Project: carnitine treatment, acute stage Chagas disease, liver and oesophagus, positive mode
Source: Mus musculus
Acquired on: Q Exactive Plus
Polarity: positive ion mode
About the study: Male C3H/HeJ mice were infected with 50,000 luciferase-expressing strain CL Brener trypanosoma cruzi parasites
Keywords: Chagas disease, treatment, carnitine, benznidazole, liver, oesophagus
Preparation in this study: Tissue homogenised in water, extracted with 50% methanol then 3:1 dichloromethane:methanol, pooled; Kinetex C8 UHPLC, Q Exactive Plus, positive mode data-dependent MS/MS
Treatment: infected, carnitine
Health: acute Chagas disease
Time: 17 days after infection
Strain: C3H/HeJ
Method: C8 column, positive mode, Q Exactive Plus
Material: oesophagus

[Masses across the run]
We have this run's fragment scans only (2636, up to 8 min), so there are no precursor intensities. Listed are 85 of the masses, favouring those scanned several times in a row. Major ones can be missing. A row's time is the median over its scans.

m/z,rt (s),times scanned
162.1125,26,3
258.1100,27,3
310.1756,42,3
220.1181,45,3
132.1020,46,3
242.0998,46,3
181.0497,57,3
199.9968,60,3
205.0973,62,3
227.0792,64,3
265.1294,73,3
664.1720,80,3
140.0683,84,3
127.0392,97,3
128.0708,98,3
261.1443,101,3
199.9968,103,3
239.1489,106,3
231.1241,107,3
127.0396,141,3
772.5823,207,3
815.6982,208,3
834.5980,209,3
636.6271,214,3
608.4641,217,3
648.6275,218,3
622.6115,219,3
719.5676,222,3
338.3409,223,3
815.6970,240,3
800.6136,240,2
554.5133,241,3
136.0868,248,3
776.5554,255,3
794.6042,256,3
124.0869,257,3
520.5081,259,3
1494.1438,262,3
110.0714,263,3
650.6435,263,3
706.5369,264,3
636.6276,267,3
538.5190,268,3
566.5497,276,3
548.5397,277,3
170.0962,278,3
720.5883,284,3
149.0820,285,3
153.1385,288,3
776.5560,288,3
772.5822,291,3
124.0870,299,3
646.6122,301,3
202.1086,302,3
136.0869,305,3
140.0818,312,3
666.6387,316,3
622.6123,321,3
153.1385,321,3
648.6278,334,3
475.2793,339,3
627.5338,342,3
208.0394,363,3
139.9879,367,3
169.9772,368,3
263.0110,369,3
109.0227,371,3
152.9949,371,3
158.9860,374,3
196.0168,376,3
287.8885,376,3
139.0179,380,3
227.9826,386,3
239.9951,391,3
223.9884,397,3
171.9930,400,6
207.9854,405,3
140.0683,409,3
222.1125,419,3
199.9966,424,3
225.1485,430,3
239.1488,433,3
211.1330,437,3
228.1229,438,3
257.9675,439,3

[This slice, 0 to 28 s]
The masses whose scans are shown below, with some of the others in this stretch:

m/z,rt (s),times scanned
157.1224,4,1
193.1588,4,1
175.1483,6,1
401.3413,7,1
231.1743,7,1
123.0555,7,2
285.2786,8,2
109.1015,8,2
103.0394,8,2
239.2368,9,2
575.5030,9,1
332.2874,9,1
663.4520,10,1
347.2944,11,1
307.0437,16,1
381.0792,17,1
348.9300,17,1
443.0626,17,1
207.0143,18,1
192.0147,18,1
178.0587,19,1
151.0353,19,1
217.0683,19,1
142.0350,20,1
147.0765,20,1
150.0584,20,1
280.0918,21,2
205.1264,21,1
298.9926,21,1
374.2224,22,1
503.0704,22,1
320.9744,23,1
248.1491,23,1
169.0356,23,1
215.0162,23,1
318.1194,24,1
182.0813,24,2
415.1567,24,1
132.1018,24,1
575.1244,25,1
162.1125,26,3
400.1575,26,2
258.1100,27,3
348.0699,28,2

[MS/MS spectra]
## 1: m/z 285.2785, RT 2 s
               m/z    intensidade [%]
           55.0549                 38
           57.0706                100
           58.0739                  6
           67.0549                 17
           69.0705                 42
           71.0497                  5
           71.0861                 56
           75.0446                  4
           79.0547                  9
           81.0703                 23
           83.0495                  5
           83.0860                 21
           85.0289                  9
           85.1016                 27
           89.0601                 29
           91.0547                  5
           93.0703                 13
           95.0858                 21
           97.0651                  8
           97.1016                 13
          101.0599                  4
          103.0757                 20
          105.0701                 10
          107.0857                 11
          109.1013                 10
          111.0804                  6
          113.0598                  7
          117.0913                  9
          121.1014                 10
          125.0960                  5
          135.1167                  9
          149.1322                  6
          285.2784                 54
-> Tentatively stearic acid, CCCCCCCCCCCCCCCCCC(=O)O or a related isomer (C18H36O2, [M+H]+). Class: Fatty Acyls.
Peaks:
- m/z 55.0549 C4H7+
- m/z 57.0706 C4H9+
- m/z 67.0549 C5H7+
- m/z 69.0705 C5H9+
- m/z 71.0497 C4H7O+
- m/z 71.0861 C5H11+
- m/z 75.0446 C3H7O2+
- m/z 79.0547 C6H7+
- m/z 81.0703 C6H9+
- m/z 83.0495 C5H7O+
- m/z 83.0860 C6H11+
- m/z 85.1016 C6H13+
- m/z 93.0703 C7H9+
- m/z 95.0858 C7H11+
- m/z 97.0651 C6H9O+
- m/z 97.1016 C7H13+
- m/z 101.0599 C5H9O2+
- m/z 103.0757 C5H11O2+
- m/z 107.0857 C8H11+
- m/z 109.1013 C8H13+
- m/z 111.0804 C7H11O+
- m/z 117.0913 C6H13O2+
- m/z 121.1014 C9H13+
- m/z 125.0960 C8H13O+
- m/z 135.1167 C10H15+
- m/z 149.1322 C11H17+
- m/z 285.2784 C18H37O2+ precursor

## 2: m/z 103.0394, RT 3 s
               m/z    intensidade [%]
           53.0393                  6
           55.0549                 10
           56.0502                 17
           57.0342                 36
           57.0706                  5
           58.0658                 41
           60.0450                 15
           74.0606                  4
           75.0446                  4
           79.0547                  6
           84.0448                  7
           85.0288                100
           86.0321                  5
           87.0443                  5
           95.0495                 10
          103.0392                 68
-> Likely formula C4H6O3 ([M+H]+, ion C4H7O3+).
Peaks:
- m/z 57.0342 C3H5O+ loss of CH2O2
- m/z 75.0446 C3H7O2+ loss of CO
- m/z 85.0288 C4H5O2+ loss of H2O
- m/z 103.0392 C4H7O3+ precursor

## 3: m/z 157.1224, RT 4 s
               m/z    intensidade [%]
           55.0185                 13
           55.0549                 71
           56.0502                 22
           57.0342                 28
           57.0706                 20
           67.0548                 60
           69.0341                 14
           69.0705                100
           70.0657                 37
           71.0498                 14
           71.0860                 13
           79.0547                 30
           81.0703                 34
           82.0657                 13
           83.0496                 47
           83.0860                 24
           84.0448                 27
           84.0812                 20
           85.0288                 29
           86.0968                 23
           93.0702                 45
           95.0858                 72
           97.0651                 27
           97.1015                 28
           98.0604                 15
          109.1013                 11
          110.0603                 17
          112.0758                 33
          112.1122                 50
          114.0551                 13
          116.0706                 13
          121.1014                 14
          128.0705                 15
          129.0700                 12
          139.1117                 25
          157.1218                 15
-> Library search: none. Formula: undetermined. Mass differences fit H2O to 139.1117, 2 H2O to 121.1014, C2H4O2 to 97.1015. Small ions: 112.1122 C7H14N+, 109.1013 C8H13+, 98.0604 C5H8NO+, 97.1015 C7H13+, 97.0651 C6H9O+, 95.0858 C7H11+, 86.0968 C5H12N+, 85.0288 C4H5O2+, 84.0812 C5H10N+, 84.0448 C4H6NO+, 83.0860 C6H11+, 83.0496 C5H7O+, 82.0657 C5H8N+, 81.0703 C6H9+, 71.0860 C5H11+, 71.0498 C4H7O+, 69.0705 C5H9+, 69.0341 C4H5O+, 67.0548 C5H7+, 57.0706 C4H9+, 57.0342 C3H5O+, 55.0549 C4H7+, 55.0185 C3H3O+.

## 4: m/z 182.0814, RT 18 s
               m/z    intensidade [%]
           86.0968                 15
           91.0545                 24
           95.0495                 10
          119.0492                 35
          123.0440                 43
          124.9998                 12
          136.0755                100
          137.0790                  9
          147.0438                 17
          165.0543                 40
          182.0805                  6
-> Composition C9H12NO3+; not identified further.
Peaks:
- m/z 91.0545 C7H7+ loss of C2H5NO3
- m/z 95.0495 C6H7O+ loss of C3H5NO2
- m/z 119.0492 C8H7O+ loss of CH5NO2
- m/z 123.0440 C7H7O2+ loss of C2H5NO
- m/z 136.0755 C8H10NO+ loss of CH2O2
- m/z 147.0438 C9H7O2+ loss of H2O + NH3
- m/z 165.0543 C9H9O3+ loss of NH3
- m/z 182.0805 C9H12NO3+ precursor

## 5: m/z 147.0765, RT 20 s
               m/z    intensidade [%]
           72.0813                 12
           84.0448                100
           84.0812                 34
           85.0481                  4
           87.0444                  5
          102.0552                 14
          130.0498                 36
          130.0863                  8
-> Glutamine, C5H10N2O3, [M+H]+, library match (level 2). SMILES C(=O)(O)C(N)CCC(=N)O.
Peaks:
- m/z 84.0448 C4H6NO+ loss of CH5NO2
- m/z 102.0552 C4H8NO2+ loss of CH3NO
- m/z 130.0498 C5H8NO3+ loss of NH3

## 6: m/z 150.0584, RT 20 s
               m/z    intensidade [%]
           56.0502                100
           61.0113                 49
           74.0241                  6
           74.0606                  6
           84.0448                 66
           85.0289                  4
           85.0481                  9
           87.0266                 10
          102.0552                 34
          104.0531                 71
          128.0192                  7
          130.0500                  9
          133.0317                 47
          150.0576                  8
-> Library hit: Methionine; C5H11NO2S; [M+H]+; CSCCC(N)C(=O)O.
Peaks:
- m/z 56.0502 C3H6N+ loss of C2H6O2S
- m/z 61.0113 C2H5S+ loss of C3H7NO2
- m/z 74.0241 C2H4NO2+ loss of C3H8S
- m/z 74.0606 C3H8NO+ loss of C2H4OS
- m/z 84.0448 C4H6NO+
- m/z 85.0289 C4H5O2+
- m/z 87.0266 C4H7S+ loss of CH5NO2
- m/z 102.0552 C4H8NO2+ loss of CH4S
- m/z 104.0531 C4H10NS+ loss of CH2O2
- m/z 133.0317 C5H9O2S+ loss of NH3
- m/z 150.0576 C5H12NO2S+ precursor

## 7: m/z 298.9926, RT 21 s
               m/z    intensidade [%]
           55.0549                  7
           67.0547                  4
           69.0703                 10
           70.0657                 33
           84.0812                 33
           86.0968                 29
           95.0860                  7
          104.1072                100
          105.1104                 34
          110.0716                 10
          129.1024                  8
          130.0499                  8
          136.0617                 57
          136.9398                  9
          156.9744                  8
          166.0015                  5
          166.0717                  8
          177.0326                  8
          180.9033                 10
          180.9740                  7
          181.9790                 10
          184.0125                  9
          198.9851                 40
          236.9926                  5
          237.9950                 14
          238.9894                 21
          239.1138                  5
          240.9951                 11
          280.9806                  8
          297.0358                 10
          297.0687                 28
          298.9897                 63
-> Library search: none. Formula: undetermined. Small ions: 95.0860 C7H11+, 86.0968 C5H12N+, 84.0812 C5H10N+, 70.0657 C4H8N+, 69.0703 C5H9+, 55.0549 C4H7+.

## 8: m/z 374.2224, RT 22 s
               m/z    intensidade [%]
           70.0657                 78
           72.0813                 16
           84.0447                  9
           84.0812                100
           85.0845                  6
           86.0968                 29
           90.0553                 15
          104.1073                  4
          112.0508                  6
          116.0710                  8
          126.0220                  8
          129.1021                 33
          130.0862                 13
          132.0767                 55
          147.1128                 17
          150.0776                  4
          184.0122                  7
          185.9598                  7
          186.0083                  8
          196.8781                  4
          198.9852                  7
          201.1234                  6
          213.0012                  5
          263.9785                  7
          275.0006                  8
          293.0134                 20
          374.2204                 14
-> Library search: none. Formula: undetermined. Small ions: 147.1128 C6H15N2O2+, 116.0710 C5H10NO2+, 90.0553 C3H8NO2+, 86.0968 C5H12N+, 84.0812 C5H10N+, 84.0447 C4H6NO+, 72.0813 C4H10N+, 70.0657 C4H8N+.

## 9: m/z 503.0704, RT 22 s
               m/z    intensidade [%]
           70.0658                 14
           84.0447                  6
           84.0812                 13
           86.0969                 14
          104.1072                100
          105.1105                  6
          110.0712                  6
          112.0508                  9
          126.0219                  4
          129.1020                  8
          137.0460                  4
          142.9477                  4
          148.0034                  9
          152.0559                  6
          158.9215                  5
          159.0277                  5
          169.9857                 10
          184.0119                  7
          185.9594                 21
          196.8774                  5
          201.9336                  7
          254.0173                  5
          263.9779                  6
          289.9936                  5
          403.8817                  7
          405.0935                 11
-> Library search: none. Formula: undetermined. Mass differences fit H3PO4 to 405.0935. Small ions: 110.0712 C5H8N3+, 104.1072 C5H14NO+, 86.0969 C5H12N+, 84.0812 C5H10N+, 84.0447 C4H6NO+, 70.0658 C4H8N+.

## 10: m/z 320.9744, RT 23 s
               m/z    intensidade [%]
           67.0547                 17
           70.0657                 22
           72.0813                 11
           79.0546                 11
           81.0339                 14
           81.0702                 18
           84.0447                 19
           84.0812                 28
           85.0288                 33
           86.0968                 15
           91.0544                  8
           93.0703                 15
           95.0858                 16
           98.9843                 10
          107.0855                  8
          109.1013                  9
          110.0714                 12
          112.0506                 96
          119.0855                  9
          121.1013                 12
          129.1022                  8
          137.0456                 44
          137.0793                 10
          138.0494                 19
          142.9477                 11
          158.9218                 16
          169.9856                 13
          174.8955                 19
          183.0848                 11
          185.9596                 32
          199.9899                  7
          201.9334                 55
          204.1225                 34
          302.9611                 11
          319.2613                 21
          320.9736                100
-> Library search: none. Formula: undetermined. Mass differences fit C6H10O5 to 158.9218. Small ions: 119.0855 C9H11+, 109.1013 C8H13+, 107.0855 C8H11+, 95.0858 C7H11+, 93.0703 C7H9+, 91.0544 C7H7+, 86.0968 C5H12N+, 85.0288 C4H5O2+, 84.0812 C5H10N+, 84.0447 C4H6NO+, 81.0702 C6H9+, 81.0339 C5H5O+, 79.0546 C6H7+, 72.0813 C4H10N+, 70.0657 C4H8N+, 67.0547 C5H7+.

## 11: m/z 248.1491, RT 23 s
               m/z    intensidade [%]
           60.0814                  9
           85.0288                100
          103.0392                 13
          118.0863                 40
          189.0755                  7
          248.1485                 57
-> acylcarnitine; CAR 4:0;O; C11H21NO5; [M+H]+. The places of the oxygens and of any double bond are not determined.
Peaks:
- m/z 60.0814 C3H10N+
- m/z 85.0288 C4H5O2+
- m/z 103.0392 C4H7O3+
- m/z 118.0863 C5H12NO2+
- m/z 189.0755 C8H13O5+ loss of C3H9N
- m/z 248.1485 C11H22NO5+ precursor

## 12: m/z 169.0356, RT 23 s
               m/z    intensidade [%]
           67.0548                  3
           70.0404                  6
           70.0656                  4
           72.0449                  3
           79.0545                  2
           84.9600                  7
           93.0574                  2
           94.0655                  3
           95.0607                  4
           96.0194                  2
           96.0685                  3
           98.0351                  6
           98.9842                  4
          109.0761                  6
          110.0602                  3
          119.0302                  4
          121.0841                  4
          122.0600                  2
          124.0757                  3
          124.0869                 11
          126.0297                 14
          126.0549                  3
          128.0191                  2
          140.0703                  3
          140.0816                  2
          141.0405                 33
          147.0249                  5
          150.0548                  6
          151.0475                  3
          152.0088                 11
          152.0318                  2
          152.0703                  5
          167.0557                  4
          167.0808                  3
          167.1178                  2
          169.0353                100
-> [M+H]+ of C5H4N4O3; best candidate, uncertain: Uric acid, O=c1[nH]c(=O)c2[nH]c(O)nc2[nH]1.

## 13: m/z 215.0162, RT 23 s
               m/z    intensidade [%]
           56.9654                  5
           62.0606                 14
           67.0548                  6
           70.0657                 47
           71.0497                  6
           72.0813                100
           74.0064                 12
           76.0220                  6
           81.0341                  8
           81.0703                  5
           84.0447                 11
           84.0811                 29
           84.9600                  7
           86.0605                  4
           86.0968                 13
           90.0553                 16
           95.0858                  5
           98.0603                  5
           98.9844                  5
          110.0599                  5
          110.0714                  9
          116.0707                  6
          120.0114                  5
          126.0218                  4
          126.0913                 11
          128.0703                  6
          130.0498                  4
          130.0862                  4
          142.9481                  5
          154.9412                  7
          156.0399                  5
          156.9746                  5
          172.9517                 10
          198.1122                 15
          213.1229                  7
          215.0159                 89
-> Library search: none. Formula: undetermined.

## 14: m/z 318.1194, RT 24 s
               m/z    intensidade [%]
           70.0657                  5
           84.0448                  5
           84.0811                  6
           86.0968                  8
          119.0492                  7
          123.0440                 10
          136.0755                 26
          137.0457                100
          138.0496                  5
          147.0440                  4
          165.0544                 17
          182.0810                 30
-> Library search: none. Formula candidates: C14H24NO3S2+ 0.19; C13H20NO8+ 0.17. Small ions: 86.0968 C5H12N+, 84.0811 C5H10N+.

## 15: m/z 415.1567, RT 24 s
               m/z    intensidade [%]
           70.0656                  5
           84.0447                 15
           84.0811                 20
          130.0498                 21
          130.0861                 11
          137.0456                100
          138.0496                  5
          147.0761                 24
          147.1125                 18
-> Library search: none. Formula candidates: C15H23N6O8+ 0.16. Small ions: 147.1125 C6H15N2O2+, 147.0761 C5H11N2O3+, 130.0498 C5H8NO3+, 84.0811 C5H10N+, 84.0447 C4H6NO+.

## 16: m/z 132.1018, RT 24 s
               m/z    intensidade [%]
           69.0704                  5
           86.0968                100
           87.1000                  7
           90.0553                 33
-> Likely formula C6H13NO2 ([M+H]+, ion C6H14NO2+).
Peaks:
- m/z 69.0704 C5H9+ loss of CH5NO2
- m/z 86.0968 C5H12N+ loss of CH2O2
- m/z 90.0553 C3H8NO2+ loss of C3H6
Candidates for C6H13NO2 [M+H]+, with the chance of each:
- Leucine, CC(C)CC(N)C(=O)O (0.28)
- Isoleucine, CCC(C)C(N)C(=O)O (0.06)
- none of these (0.66)

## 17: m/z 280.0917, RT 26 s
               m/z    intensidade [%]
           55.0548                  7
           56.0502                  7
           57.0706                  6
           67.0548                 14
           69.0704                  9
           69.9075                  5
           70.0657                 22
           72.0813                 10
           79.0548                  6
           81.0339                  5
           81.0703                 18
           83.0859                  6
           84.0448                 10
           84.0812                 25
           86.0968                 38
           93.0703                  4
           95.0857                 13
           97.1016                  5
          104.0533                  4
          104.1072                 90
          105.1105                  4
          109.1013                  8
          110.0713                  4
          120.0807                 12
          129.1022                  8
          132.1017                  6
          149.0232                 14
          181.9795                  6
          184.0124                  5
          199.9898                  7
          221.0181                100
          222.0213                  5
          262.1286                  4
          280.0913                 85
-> [M+Na]+ of C8H20NO6P, probably Glycero-3-phosphocholine, C[N+](C)(C)CCOP(=O)([O-])OCC(O)CO.
Peaks:
- m/z 55.0548 C4H7+
- m/z 56.0502 C3H6N+
- m/z 57.0706 C4H9+
- m/z 67.0548 C5H7+
- m/z 69.0704 C5H9+
- m/z 70.0657 C4H8N+
- m/z 72.0813 C4H10N+
- m/z 79.0548 C6H7+
- m/z 81.0339 C5H5O+
- m/z 81.0703 C6H9+
- m/z 83.0859 C6H11+
- m/z 84.0448 C4H6NO+
- m/z 84.0812 C5H10N+
- m/z 86.0968 C5H12N+
- m/z 93.0703 C7H9+
- m/z 95.0857 C7H11+
- m/z 97.1016 C7H13+
- m/z 104.1072 C5H14NO+ choline
- m/z 109.1013 C8H13+
- m/z 120.0807 C8H10N+
- m/z 132.1017 C6H14NO2+
- m/z 221.0181 C5H11NaO6P+ from *CCOP(=O)([O-])OCC(O)CO
- m/z 280.0913 C8H20NNaO6P+ precursor
Candidates for C8H20NO6P [M+Na]+, with the chance of each:
- Glycero-3-phosphocholine, C[N+](C)(C)CCOP(=O)([O-])OCC(O)CO (0.79)
- beta-glycerylphosphocholine, C[N+](C)(C)CCOP(=O)([O-])OC(CO)CO (0.04)
- none of these (0.17)

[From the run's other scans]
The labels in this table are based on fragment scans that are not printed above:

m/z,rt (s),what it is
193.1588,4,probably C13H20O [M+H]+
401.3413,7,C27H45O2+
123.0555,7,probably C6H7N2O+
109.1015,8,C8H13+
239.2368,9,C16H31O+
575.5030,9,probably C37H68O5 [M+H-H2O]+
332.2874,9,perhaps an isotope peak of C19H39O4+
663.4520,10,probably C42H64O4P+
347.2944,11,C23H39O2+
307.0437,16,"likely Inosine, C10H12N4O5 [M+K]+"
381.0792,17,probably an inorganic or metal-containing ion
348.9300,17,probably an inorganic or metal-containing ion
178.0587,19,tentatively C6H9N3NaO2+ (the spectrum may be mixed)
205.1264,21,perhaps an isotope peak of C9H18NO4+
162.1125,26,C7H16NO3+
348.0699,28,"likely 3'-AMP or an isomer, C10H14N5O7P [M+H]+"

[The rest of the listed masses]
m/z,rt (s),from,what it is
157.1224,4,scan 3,unknown
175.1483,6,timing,probably [M+H-H2O]+ of the molecule that gives 193.1588 (C13H20O)
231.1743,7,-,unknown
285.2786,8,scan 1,"tentatively stearic acid or an isomer, C18H36O2 [M+H]+"
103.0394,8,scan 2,probably C4H6O3 [M+H]+
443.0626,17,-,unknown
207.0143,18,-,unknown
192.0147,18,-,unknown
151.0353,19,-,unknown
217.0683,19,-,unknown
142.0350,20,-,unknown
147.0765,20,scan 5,"putatively Glutamine, C5H10N2O3 [M+H]+"
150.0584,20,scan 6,"putatively Methionine, C5H11NO2S [M+H]+"
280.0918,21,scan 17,"likely Glycero-3-phosphocholine, C8H20NO6P [M+Na]+"
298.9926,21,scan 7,unknown
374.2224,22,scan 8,unknown
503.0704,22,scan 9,unknown
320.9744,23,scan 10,unknown
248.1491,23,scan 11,"CAR 4:0;O, C11H21NO5 [M+H]+"
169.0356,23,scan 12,"tentatively Uric acid, C5H4N4O3 [M+H]+"
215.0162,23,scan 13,unknown
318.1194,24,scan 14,unknown
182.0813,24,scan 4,C9H12NO3+
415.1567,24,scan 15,unknown
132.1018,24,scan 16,probably C6H13NO2 [M+H]+
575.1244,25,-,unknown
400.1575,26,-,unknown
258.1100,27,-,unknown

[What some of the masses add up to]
- At 4 s, 2 masses probably come from one molecule, C13H20O: 193.1588 [M+H]+ and 175.1483 [M+H-H2O]+.